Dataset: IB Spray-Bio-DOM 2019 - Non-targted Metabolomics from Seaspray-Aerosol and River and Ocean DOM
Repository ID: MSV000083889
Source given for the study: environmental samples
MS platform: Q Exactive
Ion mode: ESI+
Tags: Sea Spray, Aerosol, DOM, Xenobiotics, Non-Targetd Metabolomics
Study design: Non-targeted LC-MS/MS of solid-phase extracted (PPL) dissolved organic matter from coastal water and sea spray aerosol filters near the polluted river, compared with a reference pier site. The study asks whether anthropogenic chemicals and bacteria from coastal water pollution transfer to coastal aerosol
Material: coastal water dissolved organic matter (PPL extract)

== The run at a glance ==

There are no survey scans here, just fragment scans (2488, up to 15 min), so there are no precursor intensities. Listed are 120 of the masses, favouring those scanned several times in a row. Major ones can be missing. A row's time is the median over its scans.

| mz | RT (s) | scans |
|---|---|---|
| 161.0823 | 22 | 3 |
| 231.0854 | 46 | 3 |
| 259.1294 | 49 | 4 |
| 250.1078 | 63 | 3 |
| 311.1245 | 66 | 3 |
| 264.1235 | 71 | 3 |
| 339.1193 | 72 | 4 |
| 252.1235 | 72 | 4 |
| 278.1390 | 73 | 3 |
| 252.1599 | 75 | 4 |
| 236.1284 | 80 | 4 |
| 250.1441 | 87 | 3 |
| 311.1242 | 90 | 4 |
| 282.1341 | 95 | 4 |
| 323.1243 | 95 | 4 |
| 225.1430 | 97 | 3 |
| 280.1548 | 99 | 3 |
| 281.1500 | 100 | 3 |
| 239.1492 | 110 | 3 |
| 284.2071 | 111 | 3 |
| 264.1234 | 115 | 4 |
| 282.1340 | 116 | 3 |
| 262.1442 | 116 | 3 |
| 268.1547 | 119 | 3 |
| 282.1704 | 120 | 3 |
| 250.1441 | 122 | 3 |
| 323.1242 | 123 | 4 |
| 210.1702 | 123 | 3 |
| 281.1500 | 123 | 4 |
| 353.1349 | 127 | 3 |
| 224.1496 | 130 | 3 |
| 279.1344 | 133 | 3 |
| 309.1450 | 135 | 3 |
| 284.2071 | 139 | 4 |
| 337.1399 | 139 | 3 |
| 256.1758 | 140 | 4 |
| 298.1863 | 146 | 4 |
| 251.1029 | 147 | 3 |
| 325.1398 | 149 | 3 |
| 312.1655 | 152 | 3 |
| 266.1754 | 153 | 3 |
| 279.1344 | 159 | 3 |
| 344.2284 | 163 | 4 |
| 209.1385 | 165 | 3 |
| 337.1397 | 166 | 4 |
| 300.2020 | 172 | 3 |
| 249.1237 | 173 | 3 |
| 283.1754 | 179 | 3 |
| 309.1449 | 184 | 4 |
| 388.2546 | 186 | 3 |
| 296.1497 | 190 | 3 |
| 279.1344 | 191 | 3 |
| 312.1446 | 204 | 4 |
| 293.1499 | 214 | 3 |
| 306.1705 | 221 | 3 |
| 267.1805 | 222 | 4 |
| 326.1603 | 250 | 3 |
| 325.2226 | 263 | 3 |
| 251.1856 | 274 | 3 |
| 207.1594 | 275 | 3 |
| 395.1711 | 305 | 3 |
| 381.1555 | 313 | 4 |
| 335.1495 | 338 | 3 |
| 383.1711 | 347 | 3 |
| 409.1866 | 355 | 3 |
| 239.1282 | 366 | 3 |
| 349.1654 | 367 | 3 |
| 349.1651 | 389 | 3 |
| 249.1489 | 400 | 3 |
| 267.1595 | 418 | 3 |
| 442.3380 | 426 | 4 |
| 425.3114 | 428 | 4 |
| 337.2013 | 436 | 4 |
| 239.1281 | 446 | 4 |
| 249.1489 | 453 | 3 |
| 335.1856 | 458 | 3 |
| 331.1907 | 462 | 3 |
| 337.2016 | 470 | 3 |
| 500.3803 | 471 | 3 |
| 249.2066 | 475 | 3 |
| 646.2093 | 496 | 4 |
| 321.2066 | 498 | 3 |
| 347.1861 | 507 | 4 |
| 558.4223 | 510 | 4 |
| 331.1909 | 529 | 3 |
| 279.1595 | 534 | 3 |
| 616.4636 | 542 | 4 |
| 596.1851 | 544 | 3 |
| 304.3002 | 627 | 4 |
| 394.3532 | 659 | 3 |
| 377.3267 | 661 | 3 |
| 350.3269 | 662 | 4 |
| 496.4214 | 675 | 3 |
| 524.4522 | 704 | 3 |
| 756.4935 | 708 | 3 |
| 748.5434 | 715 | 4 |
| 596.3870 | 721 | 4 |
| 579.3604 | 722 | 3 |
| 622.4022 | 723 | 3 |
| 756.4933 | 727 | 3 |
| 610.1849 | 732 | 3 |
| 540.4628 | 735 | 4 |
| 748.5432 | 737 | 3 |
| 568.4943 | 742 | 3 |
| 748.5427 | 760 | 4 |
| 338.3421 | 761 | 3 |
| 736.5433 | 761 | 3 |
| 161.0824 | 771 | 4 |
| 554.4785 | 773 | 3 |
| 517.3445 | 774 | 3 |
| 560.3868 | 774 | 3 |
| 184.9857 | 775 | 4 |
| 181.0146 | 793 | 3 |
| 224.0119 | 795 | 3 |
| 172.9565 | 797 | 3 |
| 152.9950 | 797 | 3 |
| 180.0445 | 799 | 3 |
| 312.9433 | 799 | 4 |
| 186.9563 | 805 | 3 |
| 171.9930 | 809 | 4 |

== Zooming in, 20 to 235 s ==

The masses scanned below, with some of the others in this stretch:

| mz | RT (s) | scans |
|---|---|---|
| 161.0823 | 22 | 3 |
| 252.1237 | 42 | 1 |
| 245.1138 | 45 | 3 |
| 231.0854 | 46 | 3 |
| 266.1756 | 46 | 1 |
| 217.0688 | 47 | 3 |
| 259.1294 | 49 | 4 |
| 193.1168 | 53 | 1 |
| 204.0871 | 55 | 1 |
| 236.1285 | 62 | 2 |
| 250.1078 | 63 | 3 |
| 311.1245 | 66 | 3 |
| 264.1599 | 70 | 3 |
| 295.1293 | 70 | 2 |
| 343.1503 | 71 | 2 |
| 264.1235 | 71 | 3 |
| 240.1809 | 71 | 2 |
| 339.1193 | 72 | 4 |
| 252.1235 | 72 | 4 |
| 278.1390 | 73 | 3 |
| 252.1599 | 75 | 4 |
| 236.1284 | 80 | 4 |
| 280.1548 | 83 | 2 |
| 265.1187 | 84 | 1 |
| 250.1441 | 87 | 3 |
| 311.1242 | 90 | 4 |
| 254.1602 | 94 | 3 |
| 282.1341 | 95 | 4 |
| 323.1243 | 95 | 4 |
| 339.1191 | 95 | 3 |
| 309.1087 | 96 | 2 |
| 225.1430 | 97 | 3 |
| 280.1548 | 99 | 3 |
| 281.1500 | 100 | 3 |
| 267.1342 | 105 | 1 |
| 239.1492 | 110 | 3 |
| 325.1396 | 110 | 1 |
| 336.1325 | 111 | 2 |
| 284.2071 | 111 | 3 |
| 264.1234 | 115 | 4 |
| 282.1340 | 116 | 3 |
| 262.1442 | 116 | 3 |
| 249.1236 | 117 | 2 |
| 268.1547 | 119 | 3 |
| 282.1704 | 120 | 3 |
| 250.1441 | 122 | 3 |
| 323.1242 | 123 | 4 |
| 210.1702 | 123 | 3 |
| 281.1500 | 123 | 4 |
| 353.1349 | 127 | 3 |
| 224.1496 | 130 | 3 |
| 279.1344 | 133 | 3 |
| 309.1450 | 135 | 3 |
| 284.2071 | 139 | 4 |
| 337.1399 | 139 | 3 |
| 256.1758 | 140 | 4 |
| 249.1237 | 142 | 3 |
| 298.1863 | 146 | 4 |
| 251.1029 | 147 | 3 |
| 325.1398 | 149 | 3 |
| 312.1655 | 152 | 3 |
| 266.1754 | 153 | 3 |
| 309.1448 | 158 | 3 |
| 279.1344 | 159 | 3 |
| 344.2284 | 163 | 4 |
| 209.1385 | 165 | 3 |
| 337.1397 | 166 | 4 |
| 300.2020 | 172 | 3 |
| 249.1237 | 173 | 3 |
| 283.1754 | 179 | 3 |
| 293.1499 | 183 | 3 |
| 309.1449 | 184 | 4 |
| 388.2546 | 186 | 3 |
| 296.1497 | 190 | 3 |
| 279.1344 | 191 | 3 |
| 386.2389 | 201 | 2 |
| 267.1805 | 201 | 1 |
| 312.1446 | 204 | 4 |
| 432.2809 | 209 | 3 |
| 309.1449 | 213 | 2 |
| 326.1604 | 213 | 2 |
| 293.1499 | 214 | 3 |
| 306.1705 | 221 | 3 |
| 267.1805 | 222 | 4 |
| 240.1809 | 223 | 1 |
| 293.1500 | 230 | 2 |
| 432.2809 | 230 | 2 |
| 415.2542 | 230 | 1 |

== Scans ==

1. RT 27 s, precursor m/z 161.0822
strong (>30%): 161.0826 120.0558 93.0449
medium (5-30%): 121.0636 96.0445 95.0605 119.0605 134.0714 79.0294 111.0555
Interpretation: Composition C8H9N4+; not identified further. (p = 0.97).
Peaks: 161.0826: C8H9N4+ (precursor) | 134.0714: C7H8N3+ | 121.0636: C6H7N3+• | 120.0558: C6H6N3+ | 119.0605: C7H7N2+ | 95.0605: C5H7N2+ | 93.0449: C5H5N2+ | 79.0294: C4H3N2+

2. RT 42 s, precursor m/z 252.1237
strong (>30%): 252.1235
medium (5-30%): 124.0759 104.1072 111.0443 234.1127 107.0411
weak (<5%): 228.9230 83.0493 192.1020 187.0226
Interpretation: Composition C13H18NO4+; not identified further. (p = 0.99).
Peaks: 252.1235: C13H18NO4+ (precursor) | 234.1127: C13H16NO3+ | 192.1020: C11H14NO2+ | 124.0759: C7H10NO+ | 111.0443: C6H7O2+ | 104.1072: C5H14NO+ | 83.0493: C5H7O+

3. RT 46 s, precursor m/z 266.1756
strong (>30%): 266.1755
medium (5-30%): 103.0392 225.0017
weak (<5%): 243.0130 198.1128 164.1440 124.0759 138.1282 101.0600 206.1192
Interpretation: Composition C15H24NO3+; not identified further. (p = 0.91).
Peaks: 266.1755: C15H24NO3+ (precursor) | 198.1128: C10H16NO3+ | 164.1440: C11H18N+ | 138.1282: C9H16N+ | 124.0759: C7H10NO+ | 103.0392: C4H7O3+ | 101.0600: C5H9O2+

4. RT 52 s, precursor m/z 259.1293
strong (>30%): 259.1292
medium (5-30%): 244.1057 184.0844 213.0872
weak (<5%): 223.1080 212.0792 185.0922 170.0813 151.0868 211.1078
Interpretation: C11H19N2O5+; most likely C11H18N2O5 as [M+H]+. No structure assigned. (p = 1.00).
Peaks: 259.1292: C11H19N2O5+ (precursor) | 244.1057: C10H16N2O5+• | 223.1080: C11H15N2O3+ | 213.0872: C9H13N2O4+ | 212.0792: C9H12N2O4+• | 211.1078: C10H15N2O3+ | 185.0922: C8H13N2O3+ | 184.0844: C8H12N2O3+• | 170.0813: C8H12NO3+ | 151.0868: C8H11N2O+
Candidates for C11H18N2O5 [M+H]+, with the chance of each: aplysiapalythine C, CN=C1CC(O)(CO)CC(NCC(=O)O)=C1OC (0.29) | COC1=C(NC=C(O)CO)CC(O)(CO)CC1=N (in silico) (0.06) | other (0.65)

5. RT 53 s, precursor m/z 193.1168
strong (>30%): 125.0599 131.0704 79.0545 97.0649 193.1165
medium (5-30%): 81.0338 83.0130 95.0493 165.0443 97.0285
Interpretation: Fragments with one fitting formula: 131.0704 C6H11O3+. Formula: undetermined. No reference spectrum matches.

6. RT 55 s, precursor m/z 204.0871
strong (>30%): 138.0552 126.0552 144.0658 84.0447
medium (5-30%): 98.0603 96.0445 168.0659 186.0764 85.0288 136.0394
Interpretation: Composition C8H14NO5+; not identified further. May be an in-source fragment. (p = 1.00).
Peaks: 186.0764: C8H12NO4+ | 168.0659: C8H10NO3+ | 144.0658: C6H10NO3+ | 138.0552: C7H8NO2+ | 136.0394: C7H6NO2+ | 126.0552: C6H8NO2+ | 98.0603: C5H8NO+ | 96.0445: C5H6NO+ | 85.0288: C4H5O2+ | 84.0447: C4H6NO+

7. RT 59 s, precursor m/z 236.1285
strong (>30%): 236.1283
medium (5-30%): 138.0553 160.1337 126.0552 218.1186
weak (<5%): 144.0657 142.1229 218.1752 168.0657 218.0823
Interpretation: Composition C13H18NO3+; not identified further. (p = 0.99).
Peaks: 236.1283: C13H18NO3+ (precursor) | 218.1186: C13H16NO2+ | 168.0657: C8H10NO3+ | 144.0657: C6H10NO3+ | 138.0553: C7H8NO2+ | 126.0552: C6H8NO2+

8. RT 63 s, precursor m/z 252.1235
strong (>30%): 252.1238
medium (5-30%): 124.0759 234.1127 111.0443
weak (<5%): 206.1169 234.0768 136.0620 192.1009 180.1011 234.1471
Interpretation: Composition C13H18NO4+; not identified further. (p = 1.00).
Peaks: 252.1238: C13H18NO4+ (precursor) | 234.1127: C13H16NO3+ | 124.0759: C7H10NO+ | 111.0443: C6H7O2+

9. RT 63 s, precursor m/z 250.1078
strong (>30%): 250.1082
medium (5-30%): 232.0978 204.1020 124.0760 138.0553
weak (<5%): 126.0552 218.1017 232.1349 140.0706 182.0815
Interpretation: Composition C13H16NO4+; not identified further. (p = 0.99).
Peaks: 250.1082: C13H16NO4+ (precursor) | 232.0978: C13H14NO3+ | 204.1020: C12H14NO2+ | 182.0815: C9H12NO3+ | 140.0706: C7H10NO2+ | 138.0553: C7H8NO2+ | 126.0552: C6H8NO2+ | 124.0760: C7H10NO+

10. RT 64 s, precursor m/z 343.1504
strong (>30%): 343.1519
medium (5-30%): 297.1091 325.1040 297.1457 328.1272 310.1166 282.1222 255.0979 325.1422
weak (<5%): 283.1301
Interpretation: C15H23N2O7+; most likely C15H22N2O7 as [M+H]+. No structure assigned. (p = 0.96).
Peaks: 343.1519: C15H23N2O7+ (precursor) | 328.1272: C14H20N2O7+• | 310.1166: C14H18N2O6+• | 297.1457: C14H21N2O5+ | 297.1091: C13H17N2O6+ | 283.1301: C13H19N2O5+ | 282.1222: C13H18N2O5+• | 255.0979: C11H15N2O5+

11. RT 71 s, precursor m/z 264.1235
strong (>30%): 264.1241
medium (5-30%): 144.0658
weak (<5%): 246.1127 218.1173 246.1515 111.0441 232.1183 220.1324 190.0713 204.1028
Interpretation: Composition C14H18NO4+; not identified further. (p = 1.00).
Peaks: 264.1241: C14H18NO4+ (precursor) | 246.1127: C14H16NO3+ | 218.1173: C13H16NO2+ | 204.1028: C12H14NO2+ | 144.0658: C6H10NO3+ | 111.0441: C6H7O2+

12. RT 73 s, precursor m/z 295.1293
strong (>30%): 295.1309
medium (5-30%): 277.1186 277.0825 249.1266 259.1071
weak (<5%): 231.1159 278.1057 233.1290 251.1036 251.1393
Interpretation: Composition C14H19N2O5+; not identified further. (p = 1.00).
Peaks: 295.1309: C14H19N2O5+ (precursor) | 277.1186: C14H17N2O4+ | 259.1071: C14H15N2O3+ | 251.1393: C13H19N2O3+ | 251.1036: C12H15N2O4+ | 233.1290: C13H17N2O2+

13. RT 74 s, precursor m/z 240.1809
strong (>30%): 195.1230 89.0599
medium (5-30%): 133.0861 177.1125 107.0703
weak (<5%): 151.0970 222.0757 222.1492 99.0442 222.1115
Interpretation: C10H26NO5+; most likely C10H22O5 as [M+NH4]+. No structure assigned. (p = 0.94).
Peaks: 195.1230: C8H19O5+ | 177.1125: C8H17O4+ | 151.0970: C6H15O4+ | 107.0703: C4H11O3+ | 89.0599: C4H9O2+
Candidates for C10H22O5 [M+NH4]+, with the chance of each: 3,6,9,12-Tetraoxatetradecan-1-ol, CCOCCOCCOCCOCCO (0.43) | other (0.57)

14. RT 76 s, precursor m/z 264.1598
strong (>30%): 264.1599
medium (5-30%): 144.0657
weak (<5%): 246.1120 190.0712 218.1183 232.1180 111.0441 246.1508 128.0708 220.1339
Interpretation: Composition C15H22NO3+; not identified further. (p = 0.95).
Peaks: 264.1599: C15H22NO3+ (precursor) | 220.1339: C13H18NO2+ | 218.1183: C13H16NO2+ | 144.0657: C6H10NO3+ | 128.0708: C6H10NO2+ | 111.0441: C6H7O2+

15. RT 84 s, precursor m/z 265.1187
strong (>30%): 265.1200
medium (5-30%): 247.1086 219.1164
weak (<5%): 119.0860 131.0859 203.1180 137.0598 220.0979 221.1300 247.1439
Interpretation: Composition C13H17N2O4+; not identified further. (p = 1.00).
Peaks: 265.1200: C13H17N2O4+ (precursor) | 247.1086: C13H15N2O3+ | 220.0979: C12H14NO3+ | 203.1180: C12H15N2O+ | 137.0598: C8H9O2+ | 131.0859: C10H11+ | 119.0860: C9H11+

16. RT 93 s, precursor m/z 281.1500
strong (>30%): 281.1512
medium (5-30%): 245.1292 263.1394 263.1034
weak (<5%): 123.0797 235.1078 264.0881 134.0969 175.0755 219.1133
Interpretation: Composition C14H21N2O4+; not identified further. (p = 0.95).
Peaks: 281.1512: C14H21N2O4+ (precursor) | 263.1394: C14H19N2O3+ | 245.1292: C14H17N2O2+ | 235.1078: C12H15N2O3+ | 219.1133: C12H15N2O2+ | 175.0755: C11H11O2+ | 134.0969: C9H12N+ | 123.0797: C8H11O+

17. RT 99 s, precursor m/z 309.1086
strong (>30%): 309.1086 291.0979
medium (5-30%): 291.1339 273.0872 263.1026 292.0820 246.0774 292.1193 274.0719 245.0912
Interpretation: Composition C14H17N2O6+; not identified further. (p = 1.00).
Peaks: 309.1086: C14H17N2O6+ (precursor) | 292.0820: C14H14NO6+ | 291.0979: C14H15N2O5+ | 274.0719: C14H12NO5+ | 273.0872: C14H13N2O4+ | 263.1026: C13H15N2O4+ | 246.0774: C13H12NO4+

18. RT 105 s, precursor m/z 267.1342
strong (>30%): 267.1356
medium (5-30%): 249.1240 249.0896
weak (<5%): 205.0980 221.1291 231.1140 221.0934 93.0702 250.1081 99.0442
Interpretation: Composition C13H19N2O4+; not identified further. (p = 0.91).
Peaks: 267.1356: C13H19N2O4+ (precursor) | 250.1081: C13H16NO4+ | 249.1240: C13H17N2O3+ | 231.1140: C13H15N2O2+ | 221.1291: C12H17N2O2+ | 221.0934: C11H13N2O3+ | 205.0980: C11H13N2O2+ | 99.0442: C5H7O2+ | 93.0702: C7H9+

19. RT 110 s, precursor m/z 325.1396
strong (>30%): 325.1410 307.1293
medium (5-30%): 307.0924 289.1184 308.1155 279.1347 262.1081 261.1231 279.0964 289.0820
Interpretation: Composition C15H21N2O6+; not identified further. (p = 0.99).
Peaks: 325.1410: C15H21N2O6+ (precursor) | 307.1293: C15H19N2O5+ | 289.1184: C15H17N2O4+ | 279.1347: C14H19N2O4+ | 262.1081: C14H16NO4+ | 261.1231: C14H17N2O3+

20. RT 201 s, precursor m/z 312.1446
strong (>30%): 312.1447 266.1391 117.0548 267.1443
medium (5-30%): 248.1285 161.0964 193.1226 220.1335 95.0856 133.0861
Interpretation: C15H22NO6+; most likely C15H21NO6 as [M+H]+. No structure assigned. (p = 0.94).
Peaks: 312.1447: C15H22NO6+ (precursor) | 266.1391: C14H20NO4+ | 248.1285: C14H18NO3+ | 220.1335: C13H18NO2+ | 193.1226: C12H17O2+ | 161.0964: C11H13O+ | 133.0861: C6H13O3+ | 117.0548: C5H9O3+ | 95.0856: C7H11+
Candidates for C15H21NO6 [M+H]+, with the chance of each: Domoic acid, CC(=CC=CC(C)C(=O)O)C1CNC(C(=O)O)C1CC(=O)O (0.11) | other (0.89)

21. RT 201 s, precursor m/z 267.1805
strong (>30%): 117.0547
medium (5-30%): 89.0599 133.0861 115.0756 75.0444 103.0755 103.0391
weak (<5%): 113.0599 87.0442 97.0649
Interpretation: C12H27O6+; most likely C12H26O6 as [M+H]+. No structure assigned. (p = 0.89).
Peaks: 133.0861: C6H13O3+ | 117.0547: C5H9O3+ | 115.0756: C6H11O2+ | 113.0599: C6H9O2+ | 103.0755: C5H11O2+ | 103.0391: C4H7O3+ | 89.0599: C4H9O2+ | 87.0442: C4H7O2+ | 75.0444: C3H7O2+
Candidates for C12H26O6 [M+H]+, with the chance of each: 1-[2,3-bis(2-hydroxypropoxy)propoxy]propan-2-ol, CC(O)COCC(COCC(C)O)OCC(C)O (0.07) | 3-[2,3-bis(3-hydroxypropoxy)propoxy]propan-1-ol, OCCCOCC(COCCCO)OCCCO (0.07) | other (0.86)

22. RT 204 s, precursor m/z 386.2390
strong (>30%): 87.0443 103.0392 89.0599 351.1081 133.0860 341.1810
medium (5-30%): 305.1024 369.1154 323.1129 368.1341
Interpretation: C16H36NO9+; most likely C16H32O9 as [M+NH4]+. No structure assigned. (p = 0.95).
Peaks: 341.1810: C14H29O9+ | 133.0860: C6H13O3+ | 103.0392: C4H7O3+ | 89.0599: C4H9O2+ | 87.0443: C4H7O2+

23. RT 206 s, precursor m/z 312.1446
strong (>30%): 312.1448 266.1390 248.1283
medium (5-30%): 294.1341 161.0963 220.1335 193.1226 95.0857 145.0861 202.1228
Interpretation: Tentative: 3-Pyrrolidineacetic acid, 2-carboxy-4-[(1Z,3E,5R)-5-carboxy-1-methyl-1,3-hexadien-1-yl]-, (2S,3S,4S)- (C15H21NO6, [M+H]+), CC(=CC=CC(C)C(=O)O)C1CNC(C(=O)O)C1CC(=O)O, or a close isomer.
Peaks: 312.1448: C15H22NO6+ (precursor) | 294.1341: C15H20NO5+ | 266.1390: C14H20NO4+ | 248.1283: C14H18NO3+ | 220.1335: C13H18NO2+ | 202.1228: C13H16NO+ | 193.1226: C12H17O2+ | 161.0963: C11H13O+ | 95.0857: C7H11+

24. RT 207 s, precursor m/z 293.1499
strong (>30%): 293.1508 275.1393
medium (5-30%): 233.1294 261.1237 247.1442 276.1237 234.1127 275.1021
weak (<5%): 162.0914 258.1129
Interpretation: Composition C15H21N2O4+; not identified further. (p = 1.00).
Peaks: 293.1508: C15H21N2O4+ (precursor) | 276.1237: C15H18NO4+ | 275.1393: C15H19N2O3+ | 261.1237: C14H17N2O3+ | 258.1129: C15H16NO3+ | 247.1442: C14H19N2O2+ | 234.1127: C13H16NO3+ | 233.1294: C13H17N2O2+ | 162.0914: C10H12NO+

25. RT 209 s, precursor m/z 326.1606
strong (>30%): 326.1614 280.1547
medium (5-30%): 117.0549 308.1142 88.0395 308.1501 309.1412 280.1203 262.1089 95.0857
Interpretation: C16H24NO6+; most likely C16H23NO6 as [M+H]+. No structure assigned. (p = 0.90).
Peaks: 326.1614: C16H24NO6+ (precursor) | 308.1501: C16H22NO5+ | 280.1547: C15H22NO4+ | 117.0549: C5H9O3+ | 95.0857: C7H11+ | 88.0395: C3H6NO2+

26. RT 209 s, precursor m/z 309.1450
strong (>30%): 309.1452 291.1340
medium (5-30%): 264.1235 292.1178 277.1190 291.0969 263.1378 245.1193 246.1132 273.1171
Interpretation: Composition C15H21N2O5+; not identified further. (p = 0.99).
Peaks: 309.1452: C15H21N2O5+ (precursor) | 292.1178: C15H18NO5+ | 291.1340: C15H19N2O4+ | 277.1190: C14H17N2O4+ | 264.1235: C14H18NO4+ | 246.1132: C14H16NO3+

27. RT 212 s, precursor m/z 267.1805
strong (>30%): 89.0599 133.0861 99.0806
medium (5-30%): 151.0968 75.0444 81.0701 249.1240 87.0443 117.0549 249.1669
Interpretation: Composition C12H27O6+; not identified further. (p = 1.00).
Peaks: 151.0968: C6H15O4+ | 133.0861: C6H13O3+ | 117.0549: C5H9O3+ | 99.0806: C6H11O+ | 89.0599: C4H9O2+ | 87.0443: C4H7O2+ | 81.0701: C6H9+ | 75.0444: C3H7O2+

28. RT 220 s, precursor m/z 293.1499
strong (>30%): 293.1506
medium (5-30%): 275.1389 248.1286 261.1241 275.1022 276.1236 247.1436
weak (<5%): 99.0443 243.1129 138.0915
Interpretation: C15H21N2O4+; most likely C15H20N2O4 as [M+H]+. No structure assigned. (p = 0.74).
Peaks: 293.1506: C15H21N2O4+ (precursor) | 276.1236: C15H18NO4+ | 275.1389: C15H19N2O3+ | 261.1241: C14H17N2O3+ | 248.1286: C14H18NO3+ | 247.1436: C14H19N2O2+ | 243.1129: C14H15N2O2+ | 138.0915: C8H12NO+ | 99.0443: C5H7O2+
Candidates for C15H20N2O4 [M+H]+, with the chance of each: Bripiodionen, CC(C)C1OC(=C2C(=O)C(CC(N)=O)N=C2O)C=CC1C (0.06) | Epiderstatin, CC1CC(C)C(O)=NC1=CC(=O)CC1CC(=O)N=C(O)C1 (0.05) | other (0.89)

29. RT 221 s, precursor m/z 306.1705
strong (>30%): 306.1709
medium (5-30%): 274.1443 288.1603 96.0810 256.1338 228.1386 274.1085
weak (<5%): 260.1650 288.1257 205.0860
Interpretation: C17H24NO4+; most likely C17H23NO4 as [M+H]+. No structure assigned. (p = 0.89).
Peaks: 306.1709: C17H24NO4+ (precursor) | 288.1603: C17H22NO3+ | 274.1443: C16H20NO3+ | 260.1650: C16H22NO2+ | 256.1338: C16H18NO2+ | 228.1386: C15H18NO+ | 205.0860: C12H13O3+ | 96.0810: C6H10N+

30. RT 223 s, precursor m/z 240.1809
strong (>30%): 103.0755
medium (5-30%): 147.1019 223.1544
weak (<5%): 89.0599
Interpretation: [M+NH4]+ of C10H22O5: Tetraglyme, COCCOCCOCCOCCOC. (p = 0.97).
Peaks: 223.1544: C10H23O5+ | 147.1019: C7H15O3+ | 103.0755: C5H11O2+
Candidates for C10H22O5 [M+NH4]+, with the chance of each: Tetraglyme, COCCOCCOCCOCCOC (0.97) | other (0.03)

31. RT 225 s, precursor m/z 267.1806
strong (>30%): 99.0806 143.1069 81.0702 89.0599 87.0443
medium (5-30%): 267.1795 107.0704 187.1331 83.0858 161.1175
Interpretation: Composition C12H27O6+; not identified further. (p = 0.99). Class: Organooxygen compounds.
Peaks: 267.1795: C12H27O6+ (precursor) | 187.1331: C10H19O3+ | 161.1175: C8H17O3+ | 143.1069: C8H15O2+ | 107.0704: C4H11O3+ | 99.0806: C6H11O+ | 89.0599: C4H9O2+ | 87.0443: C4H7O2+ | 83.0858: C6H11+ | 81.0702: C6H9+

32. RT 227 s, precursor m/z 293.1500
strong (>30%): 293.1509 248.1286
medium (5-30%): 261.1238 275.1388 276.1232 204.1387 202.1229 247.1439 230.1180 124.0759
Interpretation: Composition C15H21N2O4+; not identified further. (p = 0.99).
Peaks: 293.1509: C15H21N2O4+ (precursor) | 276.1232: C15H18NO4+ | 275.1388: C15H19N2O3+ | 261.1238: C14H17N2O3+ | 248.1286: C14H18NO3+ | 247.1439: C14H19N2O2+ | 230.1180: C14H16NO2+ | 204.1387: C13H18NO+ | 202.1229: C13H16NO+ | 124.0759: C7H10NO+

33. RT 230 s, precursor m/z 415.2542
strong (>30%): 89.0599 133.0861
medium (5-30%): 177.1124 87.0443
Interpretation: [M+H]+ of C18H38O10. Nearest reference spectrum Nonaethylene glycol, OCCOCCOCCOCCOCCOCCOCCOCCOCCO; the fit is partial, so an isomer is as likely.
Peaks: 177.1124: C8H17O4+ | 133.0861: C6H13O3+ | 89.0599: C4H9O2+ | 87.0443: C4H7O2+

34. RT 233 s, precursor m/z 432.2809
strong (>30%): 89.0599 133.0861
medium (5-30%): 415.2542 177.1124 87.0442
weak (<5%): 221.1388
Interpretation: Appears at about the same time as scan 33, and together they fit one molecule, C18H38O10, as [M+H]+ there and [M+NH4]+ here. [M+NH4]+ of C18H38O10, probably Nonaethylene glycol, OCCOCCOCCOCCOCCOCCOCCOCCOCCO. (p = 0.72).
Peaks: 415.2542: C18H39O10+ | 177.1124: C8H17O4+ | 133.0861: C6H13O3+ | 89.0599: C4H9O2+ | 87.0442: C4H7O2+
Candidates for C18H38O10 [M+NH4]+, with the chance of each: Nonaethylene glycol, OCCOCCOCCOCCOCCOCCOCCOCCOCCO (0.72) | other (0.28)

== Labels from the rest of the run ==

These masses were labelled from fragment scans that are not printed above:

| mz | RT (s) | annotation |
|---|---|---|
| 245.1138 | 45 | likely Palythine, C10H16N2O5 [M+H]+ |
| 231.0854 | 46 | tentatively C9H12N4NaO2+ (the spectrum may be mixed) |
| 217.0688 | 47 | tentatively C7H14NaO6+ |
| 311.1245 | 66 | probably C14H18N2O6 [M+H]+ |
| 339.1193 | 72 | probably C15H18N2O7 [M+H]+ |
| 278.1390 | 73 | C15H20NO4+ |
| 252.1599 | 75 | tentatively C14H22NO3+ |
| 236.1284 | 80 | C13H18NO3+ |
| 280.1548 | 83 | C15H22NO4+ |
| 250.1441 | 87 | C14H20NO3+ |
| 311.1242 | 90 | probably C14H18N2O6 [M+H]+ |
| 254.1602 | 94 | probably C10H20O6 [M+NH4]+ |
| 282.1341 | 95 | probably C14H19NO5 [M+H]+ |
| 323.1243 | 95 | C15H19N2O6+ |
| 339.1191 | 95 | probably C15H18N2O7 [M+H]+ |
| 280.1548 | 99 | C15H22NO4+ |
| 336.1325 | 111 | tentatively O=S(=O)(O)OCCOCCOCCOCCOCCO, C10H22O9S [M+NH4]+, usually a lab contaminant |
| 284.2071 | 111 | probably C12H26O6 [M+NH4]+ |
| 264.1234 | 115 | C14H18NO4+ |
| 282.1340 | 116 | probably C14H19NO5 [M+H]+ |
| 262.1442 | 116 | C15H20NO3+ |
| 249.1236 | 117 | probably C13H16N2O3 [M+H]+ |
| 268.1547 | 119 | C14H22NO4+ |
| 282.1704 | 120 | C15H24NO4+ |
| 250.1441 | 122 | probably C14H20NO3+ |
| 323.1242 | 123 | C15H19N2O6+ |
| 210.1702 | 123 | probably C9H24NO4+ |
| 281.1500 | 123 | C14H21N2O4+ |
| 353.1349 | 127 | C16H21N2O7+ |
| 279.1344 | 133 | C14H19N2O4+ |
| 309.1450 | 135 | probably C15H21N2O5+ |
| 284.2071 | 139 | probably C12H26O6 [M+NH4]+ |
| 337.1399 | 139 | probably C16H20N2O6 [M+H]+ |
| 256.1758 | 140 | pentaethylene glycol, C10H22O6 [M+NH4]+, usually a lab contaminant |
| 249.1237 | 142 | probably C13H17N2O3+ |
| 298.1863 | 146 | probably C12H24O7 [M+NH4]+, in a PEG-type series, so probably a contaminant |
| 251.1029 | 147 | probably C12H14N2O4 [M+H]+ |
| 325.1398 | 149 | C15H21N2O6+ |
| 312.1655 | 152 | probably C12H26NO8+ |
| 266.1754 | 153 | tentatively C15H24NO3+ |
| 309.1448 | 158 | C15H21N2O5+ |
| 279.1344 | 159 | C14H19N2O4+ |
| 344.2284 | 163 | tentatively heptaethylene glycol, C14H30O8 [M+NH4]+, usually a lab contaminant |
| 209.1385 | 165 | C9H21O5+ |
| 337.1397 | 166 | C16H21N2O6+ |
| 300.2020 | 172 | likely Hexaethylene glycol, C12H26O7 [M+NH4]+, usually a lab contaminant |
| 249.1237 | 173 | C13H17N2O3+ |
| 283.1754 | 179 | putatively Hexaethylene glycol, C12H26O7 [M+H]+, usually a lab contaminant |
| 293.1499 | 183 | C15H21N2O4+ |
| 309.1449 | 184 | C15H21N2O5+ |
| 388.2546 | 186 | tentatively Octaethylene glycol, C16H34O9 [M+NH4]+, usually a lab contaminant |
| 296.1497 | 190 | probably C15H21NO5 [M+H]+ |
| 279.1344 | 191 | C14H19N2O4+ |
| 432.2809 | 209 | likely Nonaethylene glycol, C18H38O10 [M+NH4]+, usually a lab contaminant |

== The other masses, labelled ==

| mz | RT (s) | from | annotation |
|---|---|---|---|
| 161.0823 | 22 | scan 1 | C8H9N4+ |
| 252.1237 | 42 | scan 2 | C13H18NO4+ |
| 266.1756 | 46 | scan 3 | C15H24NO3+ |
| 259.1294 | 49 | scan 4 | probably C11H18N2O5 [M+H]+ |
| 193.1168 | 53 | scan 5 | unlabelled |
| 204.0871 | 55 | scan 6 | C8H14NO5+ |
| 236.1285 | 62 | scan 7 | C13H18NO3+ |
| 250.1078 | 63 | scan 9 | C13H16NO4+ |
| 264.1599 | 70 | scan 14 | C15H22NO3+ |
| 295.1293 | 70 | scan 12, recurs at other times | C14H19N2O5+ (perhaps background, or a peak's tail) |
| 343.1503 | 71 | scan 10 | probably C15H22N2O7 [M+H]+ |
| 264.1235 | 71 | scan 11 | C14H18NO4+ |
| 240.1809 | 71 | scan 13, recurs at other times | probably C10H22O5 [M+NH4]+ (perhaps background, or a peak's tail) |
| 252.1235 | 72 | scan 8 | C13H18NO4+ |
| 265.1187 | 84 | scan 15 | C13H17N2O4+ |
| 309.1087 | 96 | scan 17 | C14H17N2O6+ |
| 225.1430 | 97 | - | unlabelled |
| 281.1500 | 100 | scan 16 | C14H21N2O4+ |
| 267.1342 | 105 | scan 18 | C13H19N2O4+ |
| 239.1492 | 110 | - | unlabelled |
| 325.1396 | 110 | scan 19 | C15H21N2O6+ |
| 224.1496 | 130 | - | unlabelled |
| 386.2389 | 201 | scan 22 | probably C16H32O9 [M+NH4]+, in a PEG-type series, so probably a contaminant |
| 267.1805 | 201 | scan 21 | probably C12H26O6 [M+H]+ |
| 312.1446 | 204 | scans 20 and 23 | tentatively 3-Pyrrolidineacetic acid, 2-carboxy-4-[(1Z,3E,5R)-5-carboxy-1-methyl-1,3-hexadien-1-yl]-, (2S,3S,4S)- or an isomer, C15H21NO6 [M+H]+ |
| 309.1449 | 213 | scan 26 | C15H21N2O5+ |
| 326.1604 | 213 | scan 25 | probably C16H23NO6 [M+H]+ |
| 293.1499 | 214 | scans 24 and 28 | probably C15H20N2O4 [M+H]+ |
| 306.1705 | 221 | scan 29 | probably C17H23NO4 [M+H]+ |
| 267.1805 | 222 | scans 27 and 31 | C12H27O6+ |
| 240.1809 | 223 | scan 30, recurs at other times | Tetraglyme, C10H22O5 [M+NH4]+, usually a lab contaminant (perhaps background, or a peak's tail) |
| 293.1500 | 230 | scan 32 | C15H21N2O4+ |
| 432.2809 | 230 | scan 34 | likely Nonaethylene glycol, C18H38O10 [M+NH4]+, usually a lab contaminant |
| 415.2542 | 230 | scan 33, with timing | probably [M+H]+ of the molecule that gives 432.2809 (likely Nonaethylene glycol), usually a lab contaminant |

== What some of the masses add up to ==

- At 230 s, 2 masses probably come from one molecule, likely Nonaethylene glycol (C18H38O10), usually a lab contaminant: 432.2809 [M+NH4]+ and 415.2542 [M+H]+.